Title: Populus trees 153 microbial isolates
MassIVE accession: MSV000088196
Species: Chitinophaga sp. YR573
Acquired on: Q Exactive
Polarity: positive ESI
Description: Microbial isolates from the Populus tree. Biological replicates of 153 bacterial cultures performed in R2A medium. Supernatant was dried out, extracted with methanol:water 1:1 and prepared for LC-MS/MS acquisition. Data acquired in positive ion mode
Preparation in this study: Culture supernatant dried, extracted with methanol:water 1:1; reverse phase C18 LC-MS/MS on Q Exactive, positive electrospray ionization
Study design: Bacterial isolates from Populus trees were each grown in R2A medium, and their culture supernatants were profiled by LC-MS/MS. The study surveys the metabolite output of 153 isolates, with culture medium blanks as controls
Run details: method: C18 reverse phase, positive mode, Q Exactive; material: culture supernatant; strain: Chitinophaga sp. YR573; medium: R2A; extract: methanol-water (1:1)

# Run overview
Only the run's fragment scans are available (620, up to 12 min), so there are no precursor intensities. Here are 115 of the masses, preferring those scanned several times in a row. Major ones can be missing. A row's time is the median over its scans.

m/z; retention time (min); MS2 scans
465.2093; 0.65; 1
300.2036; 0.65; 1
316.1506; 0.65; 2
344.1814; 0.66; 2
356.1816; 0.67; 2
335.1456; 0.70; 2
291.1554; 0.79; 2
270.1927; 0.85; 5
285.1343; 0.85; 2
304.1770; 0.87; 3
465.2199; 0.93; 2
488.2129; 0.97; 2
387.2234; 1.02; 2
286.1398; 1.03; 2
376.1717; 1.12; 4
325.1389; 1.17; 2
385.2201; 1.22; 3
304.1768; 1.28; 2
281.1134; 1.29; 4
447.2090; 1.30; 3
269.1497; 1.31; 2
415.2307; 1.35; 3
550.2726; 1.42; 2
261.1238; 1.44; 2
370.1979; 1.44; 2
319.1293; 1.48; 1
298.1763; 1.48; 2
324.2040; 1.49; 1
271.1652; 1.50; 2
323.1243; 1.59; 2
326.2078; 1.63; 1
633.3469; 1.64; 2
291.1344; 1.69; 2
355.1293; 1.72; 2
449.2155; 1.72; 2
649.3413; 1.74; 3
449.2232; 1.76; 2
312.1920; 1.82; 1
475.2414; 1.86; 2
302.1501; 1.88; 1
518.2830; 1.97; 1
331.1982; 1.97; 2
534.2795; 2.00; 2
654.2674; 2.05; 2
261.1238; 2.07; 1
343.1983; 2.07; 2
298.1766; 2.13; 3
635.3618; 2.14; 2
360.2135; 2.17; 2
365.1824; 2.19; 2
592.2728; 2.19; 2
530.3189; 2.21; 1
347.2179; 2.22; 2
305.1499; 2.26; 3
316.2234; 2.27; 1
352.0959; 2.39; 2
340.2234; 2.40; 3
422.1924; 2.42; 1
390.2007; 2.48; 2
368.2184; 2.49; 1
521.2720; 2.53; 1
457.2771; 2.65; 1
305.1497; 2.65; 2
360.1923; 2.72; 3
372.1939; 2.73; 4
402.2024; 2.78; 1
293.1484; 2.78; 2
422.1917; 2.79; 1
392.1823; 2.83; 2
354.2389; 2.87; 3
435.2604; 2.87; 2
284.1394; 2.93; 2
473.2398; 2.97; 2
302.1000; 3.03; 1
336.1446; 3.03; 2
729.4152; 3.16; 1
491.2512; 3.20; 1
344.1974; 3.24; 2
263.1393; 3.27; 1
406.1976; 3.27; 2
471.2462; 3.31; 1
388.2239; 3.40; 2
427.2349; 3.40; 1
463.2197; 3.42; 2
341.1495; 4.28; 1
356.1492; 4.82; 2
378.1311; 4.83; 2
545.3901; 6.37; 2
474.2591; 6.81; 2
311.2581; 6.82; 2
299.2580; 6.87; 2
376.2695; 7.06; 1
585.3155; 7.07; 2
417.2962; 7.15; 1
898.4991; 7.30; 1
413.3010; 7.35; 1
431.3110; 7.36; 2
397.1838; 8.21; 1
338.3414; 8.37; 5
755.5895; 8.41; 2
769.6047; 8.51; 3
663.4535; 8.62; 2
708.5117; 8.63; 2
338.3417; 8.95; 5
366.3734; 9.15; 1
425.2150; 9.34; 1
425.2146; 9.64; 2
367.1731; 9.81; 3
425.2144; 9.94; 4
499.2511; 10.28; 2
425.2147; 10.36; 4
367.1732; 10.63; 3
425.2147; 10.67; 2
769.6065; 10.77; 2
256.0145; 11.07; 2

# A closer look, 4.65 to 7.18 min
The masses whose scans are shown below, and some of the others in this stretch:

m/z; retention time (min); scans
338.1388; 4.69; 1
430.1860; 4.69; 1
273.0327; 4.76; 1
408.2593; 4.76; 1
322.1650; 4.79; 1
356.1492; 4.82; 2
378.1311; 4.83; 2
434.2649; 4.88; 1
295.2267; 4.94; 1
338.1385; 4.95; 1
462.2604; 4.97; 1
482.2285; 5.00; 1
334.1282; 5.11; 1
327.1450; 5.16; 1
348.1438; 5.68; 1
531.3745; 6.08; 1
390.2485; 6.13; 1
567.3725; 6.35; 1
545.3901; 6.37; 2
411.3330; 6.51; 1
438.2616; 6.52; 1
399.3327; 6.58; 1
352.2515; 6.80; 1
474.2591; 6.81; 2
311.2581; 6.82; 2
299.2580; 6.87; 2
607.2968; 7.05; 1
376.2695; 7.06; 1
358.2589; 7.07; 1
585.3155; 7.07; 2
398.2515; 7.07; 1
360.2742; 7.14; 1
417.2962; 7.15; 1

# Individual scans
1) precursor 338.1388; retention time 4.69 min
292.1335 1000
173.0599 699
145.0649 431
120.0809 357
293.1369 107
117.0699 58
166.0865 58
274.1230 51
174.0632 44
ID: Ion formula C20H20NO4+; adduct and structure open. Estimated probability 1.00. Class: Carboxylic acids and derivatives.
Assigned peaks: 292.1335 C19H18NO2+ (loss of CH2O2); 274.1230 C19H16NO+ (loss of CH2O2 + H2O); 173.0599 C11H9O2+; 166.0865 C9H12NO2+; 145.0649 C10H9O+; 120.0809 C8H10N+; 117.0699 C9H9+

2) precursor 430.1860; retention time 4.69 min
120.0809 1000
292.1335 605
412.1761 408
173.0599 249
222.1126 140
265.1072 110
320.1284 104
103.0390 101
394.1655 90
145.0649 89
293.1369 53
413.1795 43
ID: Likely formula C23H27NO7 ([M+H]+, ion C23H28NO7+). Estimated probability 1.00.
Assigned peaks: 412.1761 C23H26NO6+ (loss of H2O); 394.1655 C23H24NO5+ (loss of 2 H2O); 320.1284 C20H18NO3+; 292.1335 C19H18NO2+; 265.1072 C14H17O5+; 222.1126 C12H16NO3+; 173.0599 C11H9O2+; 145.0649 C10H9O+; 120.0809 C8H10N+; 103.0390 C4H7O3+

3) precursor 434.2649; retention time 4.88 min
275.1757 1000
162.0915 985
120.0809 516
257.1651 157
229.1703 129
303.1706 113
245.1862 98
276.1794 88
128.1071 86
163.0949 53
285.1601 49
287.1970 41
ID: Likely formula C23H35N3O5 ([M+H]+, ion C23H36N3O5+). Estimated probability 0.99.
Assigned peaks: 303.1706 C17H23N2O3+; 287.1970 C14H27N2O4+; 285.1601 C17H21N2O2+; 275.1757 C16H23N2O2+; 257.1651 C16H21N2O+; 245.1862 C12H25N2O3+; 229.1703 C15H21N2+; 162.0915 C10H12NO+; 128.1071 C7H14NO+; 120.0809 C8H10N+

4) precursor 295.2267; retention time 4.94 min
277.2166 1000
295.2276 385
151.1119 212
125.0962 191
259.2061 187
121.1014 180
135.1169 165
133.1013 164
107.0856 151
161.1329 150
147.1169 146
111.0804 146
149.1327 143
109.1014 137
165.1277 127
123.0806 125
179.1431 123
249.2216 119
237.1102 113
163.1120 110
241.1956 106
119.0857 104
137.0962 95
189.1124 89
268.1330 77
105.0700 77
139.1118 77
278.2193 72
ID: Ion formula C18H31O3+; adduct and structure open. Estimated probability 1.00.
Assigned peaks: 295.2276 C18H31O3+ precursor; 277.2166 C18H29O2+ (loss of H2O); 259.2061 C18H27O+ (loss of 2 H2O); 249.2216 C17H29O+ (loss of CH2O2); 241.1956 C18H25+ (loss of 3 H2O); 179.1431 C12H19O+; 165.1277 C11H17O+; 163.1120 C11H15O+; 161.1329 C12H17+; 151.1119 C10H15O+; 149.1327 C11H17+; 147.1169 C11H15+; 139.1118 C9H15O+; 137.0962 C9H13O+; 135.1169 C10H15+; 133.1013 C10H13+; 125.0962 C8H13O+; 123.0806 C8H11O+; 121.1014 C9H13+; 119.0857 C9H11+; 111.0804 C7H11O+; 109.1014 C8H13+; 107.0856 C8H11+; 105.0700 C8H9+

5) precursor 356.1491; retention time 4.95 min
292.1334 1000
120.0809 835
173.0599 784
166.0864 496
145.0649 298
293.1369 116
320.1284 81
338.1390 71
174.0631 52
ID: Likely formula C20H21NO5 ([M+H]+, ion C20H22NO5+). Estimated probability 1.00.
Candidates for C20H21NO5 [M+H]+, with the chance of each: O=C(O)CC(Cc1ccccc1)C(=O)NC(Cc1ccccc1)C(=O)O (in silico) (0.07); O=C(CC(Cc1ccccc1)C(=O)O)NC(Cc1ccccc1)C(=O)O (in silico) (0.05); not listed (0.88)
Assigned peaks: 338.1390 C20H20NO4+ (loss of H2O); 320.1284 C20H18NO3+ (loss of 2 H2O); 292.1334 C19H18NO2+ (loss of CH2O2 + H2O); 173.0599 C11H9O2+; 166.0864 C9H12NO2+; 145.0649 C10H9O+; 120.0809 C8H10N+

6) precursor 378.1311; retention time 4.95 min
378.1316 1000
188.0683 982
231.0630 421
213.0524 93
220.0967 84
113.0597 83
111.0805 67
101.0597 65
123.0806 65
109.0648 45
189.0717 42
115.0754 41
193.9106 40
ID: Elutes with scan 5, and the two masses fit one molecule, C20H21NO5, as [M+H]+ there and [M+Na]+ here. The ion is then C20H21NNaO5+.
Assigned peaks: 378.1316 C20H21NNaO5+ precursor; 231.0630 C11H12NaO4+; 220.0967 C12H14NO3+; 213.0524 C11H10NaO3+; 188.0683 C9H11NNaO2+; 123.0806 C8H11O+; 115.0754 C6H11O2+; 113.0597 C6H9O2+; 111.0805 C7H11O+; 109.0648 C7H9O+; 101.0597 C5H9O2+

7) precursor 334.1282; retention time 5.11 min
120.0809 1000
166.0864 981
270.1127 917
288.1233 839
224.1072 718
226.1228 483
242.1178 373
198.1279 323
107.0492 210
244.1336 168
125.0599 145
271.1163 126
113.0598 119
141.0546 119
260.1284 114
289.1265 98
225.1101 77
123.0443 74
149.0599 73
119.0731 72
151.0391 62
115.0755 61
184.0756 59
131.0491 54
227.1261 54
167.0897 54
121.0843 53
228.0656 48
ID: Likely formula C17H19NO6 ([M+H]+, ion C17H20NO6+). Estimated probability 0.99.
Assigned peaks: 288.1233 C16H18NO4+ (loss of CH2O2); 270.1127 C16H16NO3+ (loss of CH2O2 + H2O); 260.1284 C15H18NO3+ (loss of C2H2O3); 244.1336 C15H18NO2+ (loss of C2H2O4); 242.1178 C15H16NO2+ (loss of C2H4O4); 228.0656 C13H10NO3+; 226.1228 C15H16NO+; 224.1072 C15H14NO+; 198.1279 C14H16N+; 184.0756 C12H10NO+; 166.0864 C9H12NO2+; 151.0391 C8H7O3+; 149.0599 C9H9O2+; 141.0546 C7H9O3+; 131.0491 C9H7O+; 125.0599 C7H9O2+; 123.0443 C7H7O2+; 120.0809 C8H10N+; 115.0755 C6H11O2+; 113.0598 C6H9O2+; 107.0492 C7H7O+

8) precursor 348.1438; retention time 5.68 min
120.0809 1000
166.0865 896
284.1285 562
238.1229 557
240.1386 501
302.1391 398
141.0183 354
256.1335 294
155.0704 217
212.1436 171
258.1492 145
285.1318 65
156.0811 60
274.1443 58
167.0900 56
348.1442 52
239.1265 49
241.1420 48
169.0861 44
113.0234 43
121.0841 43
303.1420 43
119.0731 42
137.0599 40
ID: Likely formula C18H21NO6 ([M+H]+, ion C18H22NO6+). Estimated probability 0.99.
Assigned peaks: 348.1442 C18H22NO6+ precursor; 302.1391 C17H20NO4+ (loss of CH2O2); 284.1285 C17H18NO3+ (loss of CH2O2 + H2O); 274.1443 C16H20NO3+ (loss of C2H2O3); 258.1492 C16H20NO2+ (loss of C2H2O4); 256.1335 C16H18NO2+ (loss of C2H4O4); 240.1386 C16H18NO+; 238.1229 C16H16NO+; 212.1436 C15H18N+; 169.0861 C9H13O3+; 166.0865 C9H12NO2+; 156.0811 C11H10N+; 155.0704 C8H11O3+; 141.0183 C6H5O4+; 137.0599 C8H9O2+; 120.0809 C8H10N+; 113.0234 C5H5O3+

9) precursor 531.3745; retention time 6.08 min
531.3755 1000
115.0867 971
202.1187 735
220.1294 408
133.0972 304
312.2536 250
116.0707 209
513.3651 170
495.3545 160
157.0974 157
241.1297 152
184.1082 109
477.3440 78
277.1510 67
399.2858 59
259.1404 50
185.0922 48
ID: Likely formula C26H50N4O7 ([M+H]+, ion C26H51N4O7+). Estimated probability 0.99. Class: Polypeptides.
Assigned peaks: 531.3755 C26H51N4O7+ precursor; 513.3651 C26H49N4O6+ (loss of H2O); 495.3545 C26H47N4O5+ (loss of 2 H2O); 477.3440 C26H45N4O4+ (loss of 3 H2O); 399.2858 C21H39N2O5+; 312.2536 C18H34NO3+; 277.1510 C10H21N4O5+; 259.1404 C10H19N4O4+; 241.1297 C10H17N4O3+; 220.1294 C8H18N3O4+; 202.1187 C8H16N3O3+; 185.0922 C8H13N2O3+; 184.1082 C8H14N3O2+; 157.0974 C7H13N2O2+; 133.0972 C5H13N2O2+; 116.0707 C5H10NO2+; 115.0867 C5H11N2O+

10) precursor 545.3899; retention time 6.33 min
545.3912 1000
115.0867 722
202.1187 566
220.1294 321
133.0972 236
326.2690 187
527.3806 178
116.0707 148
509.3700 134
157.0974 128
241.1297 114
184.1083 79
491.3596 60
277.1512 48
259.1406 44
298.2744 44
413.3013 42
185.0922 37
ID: Likely formula C27H52N4O7 ([M+H]+, ion C27H53N4O7+). Estimated probability 1.00. Class: Polypeptides.
Candidates for C27H52N4O7 [M+H]+, with the chance of each: CC(C)CCCCCCCCCCCC(O)CC(=O)NCC(=O)NC(CO)C(=O)NC(CCCN)C(=O)O (0.16); CCCCCCCCCCCCCCC(O)CC(=O)NCC(=O)NC(CO)C(=O)NC(CCCN)C(=O)O (in silico) (0.11); not listed (0.73)
Assigned peaks: 545.3912 C27H53N4O7+ precursor; 527.3806 C27H51N4O6+ (loss of H2O); 509.3700 C27H49N4O5+ (loss of 2 H2O); 491.3596 C27H47N4O4+ (loss of 3 H2O); 413.3013 C22H41N2O5+; 326.2690 C19H36NO3+; 298.2744 C18H36NO2+; 277.1512 C10H21N4O5+; 259.1406 C10H19N4O4+; 241.1297 C10H17N4O3+; 220.1294 C8H18N3O4+; 202.1187 C8H16N3O3+; 185.0922 C8H13N2O3+; 184.1083 C8H14N3O2+; 157.0974 C7H13N2O2+; 133.0972 C5H13N2O2+; 116.0707 C5H10NO2+; 115.0867 C5H11N2O+

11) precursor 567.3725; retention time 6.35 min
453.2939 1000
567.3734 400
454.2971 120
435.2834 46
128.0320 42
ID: Comes out with scan 10, and together they fit one molecule, C27H52N4O7, as [M+H]+ there and [M+Na]+ here. So this ion is probably C27H52N4NaO7+.
Assigned peaks: 567.3734 C27H52N4NaO7+ precursor; 453.2939 C22H42N2NaO6+; 128.0320 C3H7NNaO3+

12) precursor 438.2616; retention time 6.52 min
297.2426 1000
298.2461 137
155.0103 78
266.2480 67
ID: Lipid: LPE 15:1 (C20H40NO7P, [M+H]+).
Assigned peaks: 297.2426 C18H33O3+; 266.2480 C17H32NO+; 155.0103 C3H8O5P+

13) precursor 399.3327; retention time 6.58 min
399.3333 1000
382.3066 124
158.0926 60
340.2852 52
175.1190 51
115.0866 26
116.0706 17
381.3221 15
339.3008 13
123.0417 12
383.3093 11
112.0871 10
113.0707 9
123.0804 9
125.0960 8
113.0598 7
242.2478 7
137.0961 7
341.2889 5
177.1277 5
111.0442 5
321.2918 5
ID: Likely formula C21H42N4O3 ([M+H]+, ion C21H43N4O3+). Estimated probability 0.96.
Assigned peaks: 399.3333 C21H43N4O3+ precursor; 382.3066 C21H40N3O3+ (loss of NH3); 381.3221 C21H41N4O2+ (loss of H2O); 340.2852 C20H38NO3+ (loss of CH5N3); 339.3008 C20H39N2O2+ (loss of CH4N2O); 242.2478 C15H32NO+; 177.1277 C12H17O+; 175.1190 C6H15N4O2+; 158.0926 C6H12N3O2+; 137.0961 C9H13O+; 125.0960 C8H13O+; 123.0804 C8H11O+; 116.0706 C5H10NO2+; 115.0866 C5H11N2O+; 113.0707 C5H9N2O+; 113.0598 C6H9O2+; 112.0871 C5H10N3+; 111.0442 C6H7O2+

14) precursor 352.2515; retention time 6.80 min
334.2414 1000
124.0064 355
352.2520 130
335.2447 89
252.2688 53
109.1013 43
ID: Likely formula C17H37NO4S ([M+H]+, ion C17H38NO4S+). Estimated probability 0.97. Class: Organic sulfonic acids and derivatives.
Assigned peaks: 352.2520 C17H38NO4S+ precursor; 334.2414 C17H36NO3S+ (loss of H2O); 252.2688 C17H34N+; 124.0064 C2H6NO3S+; 109.1013 C8H13+

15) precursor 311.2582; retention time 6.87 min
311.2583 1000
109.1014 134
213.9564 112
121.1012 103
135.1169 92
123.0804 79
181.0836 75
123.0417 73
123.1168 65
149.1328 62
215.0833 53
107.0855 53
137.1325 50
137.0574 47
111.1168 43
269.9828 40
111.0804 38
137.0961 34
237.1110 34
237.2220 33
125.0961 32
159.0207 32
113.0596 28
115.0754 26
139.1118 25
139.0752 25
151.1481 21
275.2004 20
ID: Ion formula C19H35O3+; adduct and structure open. Estimated probability 0.97.
Assigned peaks: 311.2583 C19H35O3+ precursor; 237.2220 C16H29O+ (loss of C3H6O2); 151.1481 C11H19+; 149.1328 C11H17+; 139.1118 C9H15O+; 139.0752 C8H11O2+; 137.1325 C10H17+; 137.0961 C9H13O+; 135.1169 C10H15+; 125.0961 C8H13O+; 123.1168 C9H15+; 123.0804 C8H11O+; 121.1012 C9H13+; 115.0754 C6H11O2+; 113.0596 C6H9O2+; 111.1168 C8H15+; 111.0804 C7H11O+; 109.1014 C8H13+; 107.0855 C8H11+

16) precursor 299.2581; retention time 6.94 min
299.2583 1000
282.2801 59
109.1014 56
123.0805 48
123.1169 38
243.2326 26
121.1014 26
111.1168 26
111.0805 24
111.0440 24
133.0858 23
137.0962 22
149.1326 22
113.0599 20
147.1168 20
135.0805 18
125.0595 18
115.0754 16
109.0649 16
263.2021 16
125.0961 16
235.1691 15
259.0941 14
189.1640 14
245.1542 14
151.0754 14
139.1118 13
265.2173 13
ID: Best ion formula, uncertain: C18H35O3+. Estimated probability 0.85.
Candidates for C18H34O3 [M+H]+, with the chance of each: 10-Oxooctadecanoic acid, CCCCCCCCC(=O)CCCCCCCCC(=O)O (0.09); 12-Oxooctadecanoic acid, CCCCCCC(=O)CCCCCCCCCCC(=O)O (0.05); 9-Oxooctadecanoic acid, CCCCCCCCCC(=O)CCCCCCCC(=O)O (0.04); not listed (0.82)
Assigned peaks: 299.2583 C18H35O3+ precursor; 265.2173 C17H29O2+; 243.2326 C15H31O2+ (loss of C3H4O); 149.1326 C11H17+; 147.1168 C11H15+; 139.1118 C9H15O+; 137.0962 C9H13O+; 135.0805 C9H11O+; 125.0961 C8H13O+; 125.0595 C7H9O2+; 123.1169 C9H15+; 123.0805 C8H11O+; 121.1014 C9H13+; 115.0754 C6H11O2+; 113.0599 C6H9O2+; 111.1168 C8H15+; 111.0805 C7H11O+; 111.0440 C6H7O2+; 109.1014 C8H13+; 109.0649 C7H9O+

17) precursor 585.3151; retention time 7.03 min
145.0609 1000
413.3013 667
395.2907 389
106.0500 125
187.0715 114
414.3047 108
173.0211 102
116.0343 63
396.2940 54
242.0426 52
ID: Likely formula C25H49N2O11P ([M+H]+, ion C25H50N2O11P+). Estimated probability 0.73. Class: Carboxylic acids and derivatives.
Candidates for C25H49N2O11P [M+H]+, with the chance of each: CC(C)CCCCCCCCCCCC(O)CC(=O)NCC(=O)NC(COP(=O)(O)OCC(O)CO)C(=O)O (in silico) (0.15); not listed (0.85)
Assigned peaks: 413.3013 C22H41N2O5+; 395.2907 C22H39N2O4+; 242.0426 C6H13NO7P+; 187.0715 C7H11N2O4+; 173.0211 C3H10O6P+; 145.0609 C5H9N2O3+; 116.0343 C4H6NO3+; 106.0500 C3H8NO3+

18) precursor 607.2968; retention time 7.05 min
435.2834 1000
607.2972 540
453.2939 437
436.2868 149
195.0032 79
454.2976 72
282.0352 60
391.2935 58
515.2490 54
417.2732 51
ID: Elutes with scan 17, and together they fit one molecule, C25H49N2O11P, as [M+H]+ there and [M+Na]+ here. The ion is then C25H49N2NaO11P+.
Candidates for C25H49N2O11P [M+Na]+, with the chance of each: CC(C)CCCCCCCCCCCC(O)CC(=O)NCC(=O)NC(COP(=O)(O)OCC(O)CO)C(=O)O (in silico) (0.10); not listed (0.90)
Assigned peaks: 607.2972 C25H49N2NaO11P+ precursor; 515.2490 C22H41N2NaO8P+ (loss of C3H8O3); 453.2939 C22H42N2NaO6+; 391.2935 C21H40N2NaO3+

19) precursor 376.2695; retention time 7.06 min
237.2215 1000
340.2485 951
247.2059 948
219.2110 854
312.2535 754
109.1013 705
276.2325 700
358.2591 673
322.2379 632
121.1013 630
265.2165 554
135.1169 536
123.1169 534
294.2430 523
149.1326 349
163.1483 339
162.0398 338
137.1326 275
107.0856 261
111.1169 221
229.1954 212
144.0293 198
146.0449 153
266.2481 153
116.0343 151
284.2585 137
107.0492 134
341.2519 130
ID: Likely formula C19H37NO6 ([M+H]+, ion C19H38NO6+). Estimated probability 1.00.
Assigned peaks: 358.2591 C19H36NO5+ (loss of H2O); 340.2485 C19H34NO4+ (loss of 2 H2O); 322.2379 C19H32NO3+ (loss of 3 H2O); 312.2535 C18H34NO3+ (loss of CH2O2 + H2O); 294.2430 C18H32NO2+; 284.2585 C17H34NO2+ (loss of C2H4O4); 276.2325 C18H30NO+; 266.2481 C17H32NO+; 265.2165 C17H29O2+; 247.2059 C17H27O+; 237.2215 C16H29O+; 229.1954 C17H25+; 219.2110 C16H27+; 163.1483 C12H19+; 162.0398 C5H8NO5+; 149.1326 C11H17+; 146.0449 C5H8NO4+; 144.0293 C5H6NO4+; 137.1326 C10H17+; 135.1169 C10H15+; 123.1169 C9H15+; 121.1013 C9H13+; 116.0343 C4H6NO3+; 111.1169 C8H15+; 109.1013 C8H13+; 107.0856 C8H11+; 107.0492 C7H7O+

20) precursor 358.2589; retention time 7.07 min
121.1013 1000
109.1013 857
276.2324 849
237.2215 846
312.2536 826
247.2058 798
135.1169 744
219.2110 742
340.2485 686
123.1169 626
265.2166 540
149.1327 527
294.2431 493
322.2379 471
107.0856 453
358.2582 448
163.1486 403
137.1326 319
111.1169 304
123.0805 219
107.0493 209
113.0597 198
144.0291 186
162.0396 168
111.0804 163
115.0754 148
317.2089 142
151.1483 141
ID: Elutes with scan 19, and together they fit one molecule, C19H37NO6, as [M+H]+ there and [M+H-H2O]+ here. The ion is then C19H36NO5+.
Assigned peaks: 358.2582 C19H36NO5+ precursor; 340.2485 C19H34NO4+ (loss of H2O); 322.2379 C19H32NO3+ (loss of 2 H2O); 312.2536 C18H34NO3+ (loss of CH2O2); 294.2431 C18H32NO2+ (loss of CH2O2 + H2O); 276.2324 C18H30NO+; 265.2166 C17H29O2+ (loss of C2H7NO3); 247.2058 C17H27O+; 237.2215 C16H29O+; 219.2110 C16H27+; 163.1486 C12H19+; 162.0396 C5H8NO5+; 151.1483 C11H19+; 149.1327 C11H17+; 144.0291 C5H6NO4+; 137.1326 C10H17+; 135.1169 C10H15+; 123.1169 C9H15+; 123.0805 C8H11O+; 121.1013 C9H13+; 115.0754 C6H11O2+; 113.0597 C6H9O2+; 111.1169 C8H15+; 111.0804 C7H11O+; 109.1013 C8H13+; 107.0856 C8H11+; 107.0493 C7H7O+

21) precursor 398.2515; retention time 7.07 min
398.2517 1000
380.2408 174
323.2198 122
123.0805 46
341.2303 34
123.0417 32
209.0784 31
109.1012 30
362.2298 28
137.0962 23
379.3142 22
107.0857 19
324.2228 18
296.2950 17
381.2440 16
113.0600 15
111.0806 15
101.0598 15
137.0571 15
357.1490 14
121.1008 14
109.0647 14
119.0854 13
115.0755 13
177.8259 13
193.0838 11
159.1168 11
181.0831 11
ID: Elutes with scan 19, and the two masses fit one molecule, C19H37NO6, as [M+H]+ there and [M+Na]+ here. That would make the ion C19H37NNaO6+.
Assigned peaks: 398.2517 C19H37NNaO6+ precursor; 380.2408 C19H35NNaO5+ (loss of H2O); 341.2303 C17H34NaO5+ (loss of C2H3NO); 323.2198 C17H32NaO4+ (loss of C2H5NO2); 209.0784 C9H14NaO4+; 193.0838 C9H14NaO3+; 181.0831 C8H14NaO3+; 159.1168 C12H15+; 137.0962 C9H13O+; 137.0571 C6H10NaO2+; 123.0805 C8H11O+; 123.0417 C5H8NaO2+; 121.1008 C9H13+; 119.0854 C9H11+; 115.0755 C6H11O2+; 113.0600 C6H9O2+; 111.0806 C7H11O+; 109.1012 C8H13+; 109.0647 C7H9O+; 107.0857 C8H11+; 101.0598 C5H9O2+

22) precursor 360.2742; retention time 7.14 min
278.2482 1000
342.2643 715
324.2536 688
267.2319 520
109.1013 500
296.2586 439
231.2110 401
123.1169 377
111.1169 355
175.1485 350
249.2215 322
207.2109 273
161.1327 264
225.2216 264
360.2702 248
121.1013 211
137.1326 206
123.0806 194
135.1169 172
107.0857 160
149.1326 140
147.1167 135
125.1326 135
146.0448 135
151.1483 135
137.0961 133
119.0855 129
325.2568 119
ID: Likely formula C19H37NO5 ([M+H]+, ion C19H38NO5+). Estimated probability 0.97.
Assigned peaks: 342.2643 C19H36NO4+ (loss of H2O); 324.2536 C19H34NO3+ (loss of 2 H2O); 296.2586 C18H34NO2+ (loss of CH2O2 + H2O); 278.2482 C18H32NO+; 267.2319 C17H31O2+ (loss of C2H7NO3); 249.2215 C17H29O+; 231.2110 C17H27+; 225.2216 C15H29O+; 207.2109 C15H27+; 175.1485 C13H19+; 161.1327 C12H17+; 151.1483 C11H19+; 149.1326 C11H17+; 147.1167 C11H15+; 146.0448 C5H8NO4+; 137.1326 C10H17+; 137.0961 C9H13O+; 135.1169 C10H15+; 125.1326 C9H17+; 123.1169 C9H15+; 123.0806 C8H11O+; 121.1013 C9H13+; 119.0855 C9H11+; 111.1169 C8H15+; 109.1013 C8H13+; 107.0857 C8H11+

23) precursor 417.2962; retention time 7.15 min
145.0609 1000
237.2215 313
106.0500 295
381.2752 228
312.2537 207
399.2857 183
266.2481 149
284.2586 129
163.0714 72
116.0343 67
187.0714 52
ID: Likely formula C21H40N2O6 ([M+H]+, ion C21H41N2O6+). Estimated probability 0.97.
Candidates for C21H40N2O6 [M+H]+, with the chance of each: CCCCCCCCCCCCCC(O)CC(=O)NCC(=O)NC(CO)C(=O)O (in silico) (0.15); CC(C)CCCCCCCCCCC(O)CC(=O)NCC(=O)NC(CO)C(=O)O (in silico) (0.06); not listed (0.79)
Assigned peaks: 399.2857 C21H39N2O5+ (loss of H2O); 381.2752 C21H37N2O4+ (loss of 2 H2O); 312.2537 C18H34NO3+; 284.2586 C17H34NO2+; 266.2481 C17H32NO+; 237.2215 C16H29O+; 187.0714 C7H11N2O4+; 163.0714 C5H11N2O4+; 145.0609 C5H9N2O3+; 116.0343 C4H6NO3+; 106.0500 C3H8NO3+

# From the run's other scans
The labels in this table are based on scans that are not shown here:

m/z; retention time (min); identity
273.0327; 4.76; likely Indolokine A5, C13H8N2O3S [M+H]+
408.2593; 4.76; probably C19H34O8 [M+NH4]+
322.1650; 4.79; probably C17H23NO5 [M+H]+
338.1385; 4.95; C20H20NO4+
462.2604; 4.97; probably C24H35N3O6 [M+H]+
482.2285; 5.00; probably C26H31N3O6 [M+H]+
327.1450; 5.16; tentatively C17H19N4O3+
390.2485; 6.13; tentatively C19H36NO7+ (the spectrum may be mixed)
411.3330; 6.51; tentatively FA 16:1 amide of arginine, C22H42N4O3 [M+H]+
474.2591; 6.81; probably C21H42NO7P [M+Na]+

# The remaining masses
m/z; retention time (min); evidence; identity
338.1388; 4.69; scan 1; C20H20NO4+
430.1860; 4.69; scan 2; probably C23H27NO7 [M+H]+
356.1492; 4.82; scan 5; probably C20H21NO5 [M+H]+
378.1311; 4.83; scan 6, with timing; probably [M+Na]+ of the molecule that gives 356.1492 (C20H21NO5)
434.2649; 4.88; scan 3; probably C23H35N3O5 [M+H]+
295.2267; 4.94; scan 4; C18H31O3+
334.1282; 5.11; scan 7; probably C17H19NO6 [M+H]+
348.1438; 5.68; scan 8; probably C18H21NO6 [M+H]+
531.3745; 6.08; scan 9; probably C26H50N4O7 [M+H]+
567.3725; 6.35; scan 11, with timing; probably [M+Na]+ of the molecule that gives 545.3901 (C27H52N4O7)
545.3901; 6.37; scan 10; probably C27H52N4O7 [M+H]+
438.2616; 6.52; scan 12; LPE 15:1, C20H40NO7P [M+H]+
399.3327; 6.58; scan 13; probably C21H42N4O3 [M+H]+
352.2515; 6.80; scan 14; probably C17H37NO4S [M+H]+
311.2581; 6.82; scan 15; C19H35O3+
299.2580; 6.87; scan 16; tentatively C18H35O3+
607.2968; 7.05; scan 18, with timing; probably [M+Na]+ of the molecule that gives 585.3155 (C25H49N2O11P)
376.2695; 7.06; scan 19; probably C19H37NO6 [M+H]+
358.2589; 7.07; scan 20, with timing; probably [M+H-H2O]+ of the molecule that gives 376.2695 (C19H37NO6)
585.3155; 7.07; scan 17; probably C25H49N2O11P [M+H]+
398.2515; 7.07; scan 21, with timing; probably [M+Na]+ of the molecule that gives 376.2695 (C19H37NO6)
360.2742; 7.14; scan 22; probably C19H37NO5 [M+H]+
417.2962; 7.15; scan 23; probably C21H40N2O6 [M+H]+

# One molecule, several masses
- At 4.82 min, 2 masses probably come from one molecule, C20H21NO5: 356.1492 [M+H]+ and 378.1311 [M+Na]+.
- At 6.37 min, 2 masses probably come from one molecule, C27H52N4O7: 545.3901 [M+H]+ and 567.3725 [M+Na]+.
- At 7.06 min, 3 masses probably come from one molecule, C19H37NO6: 376.2695 [M+H]+, 398.2515 [M+Na]+ and 358.2589 [M+H-H2O]+.
- At 7.07 min, 2 masses probably come from one molecule, C25H49N2O11P: 585.3155 [M+H]+ and 607.2968 [M+Na]+.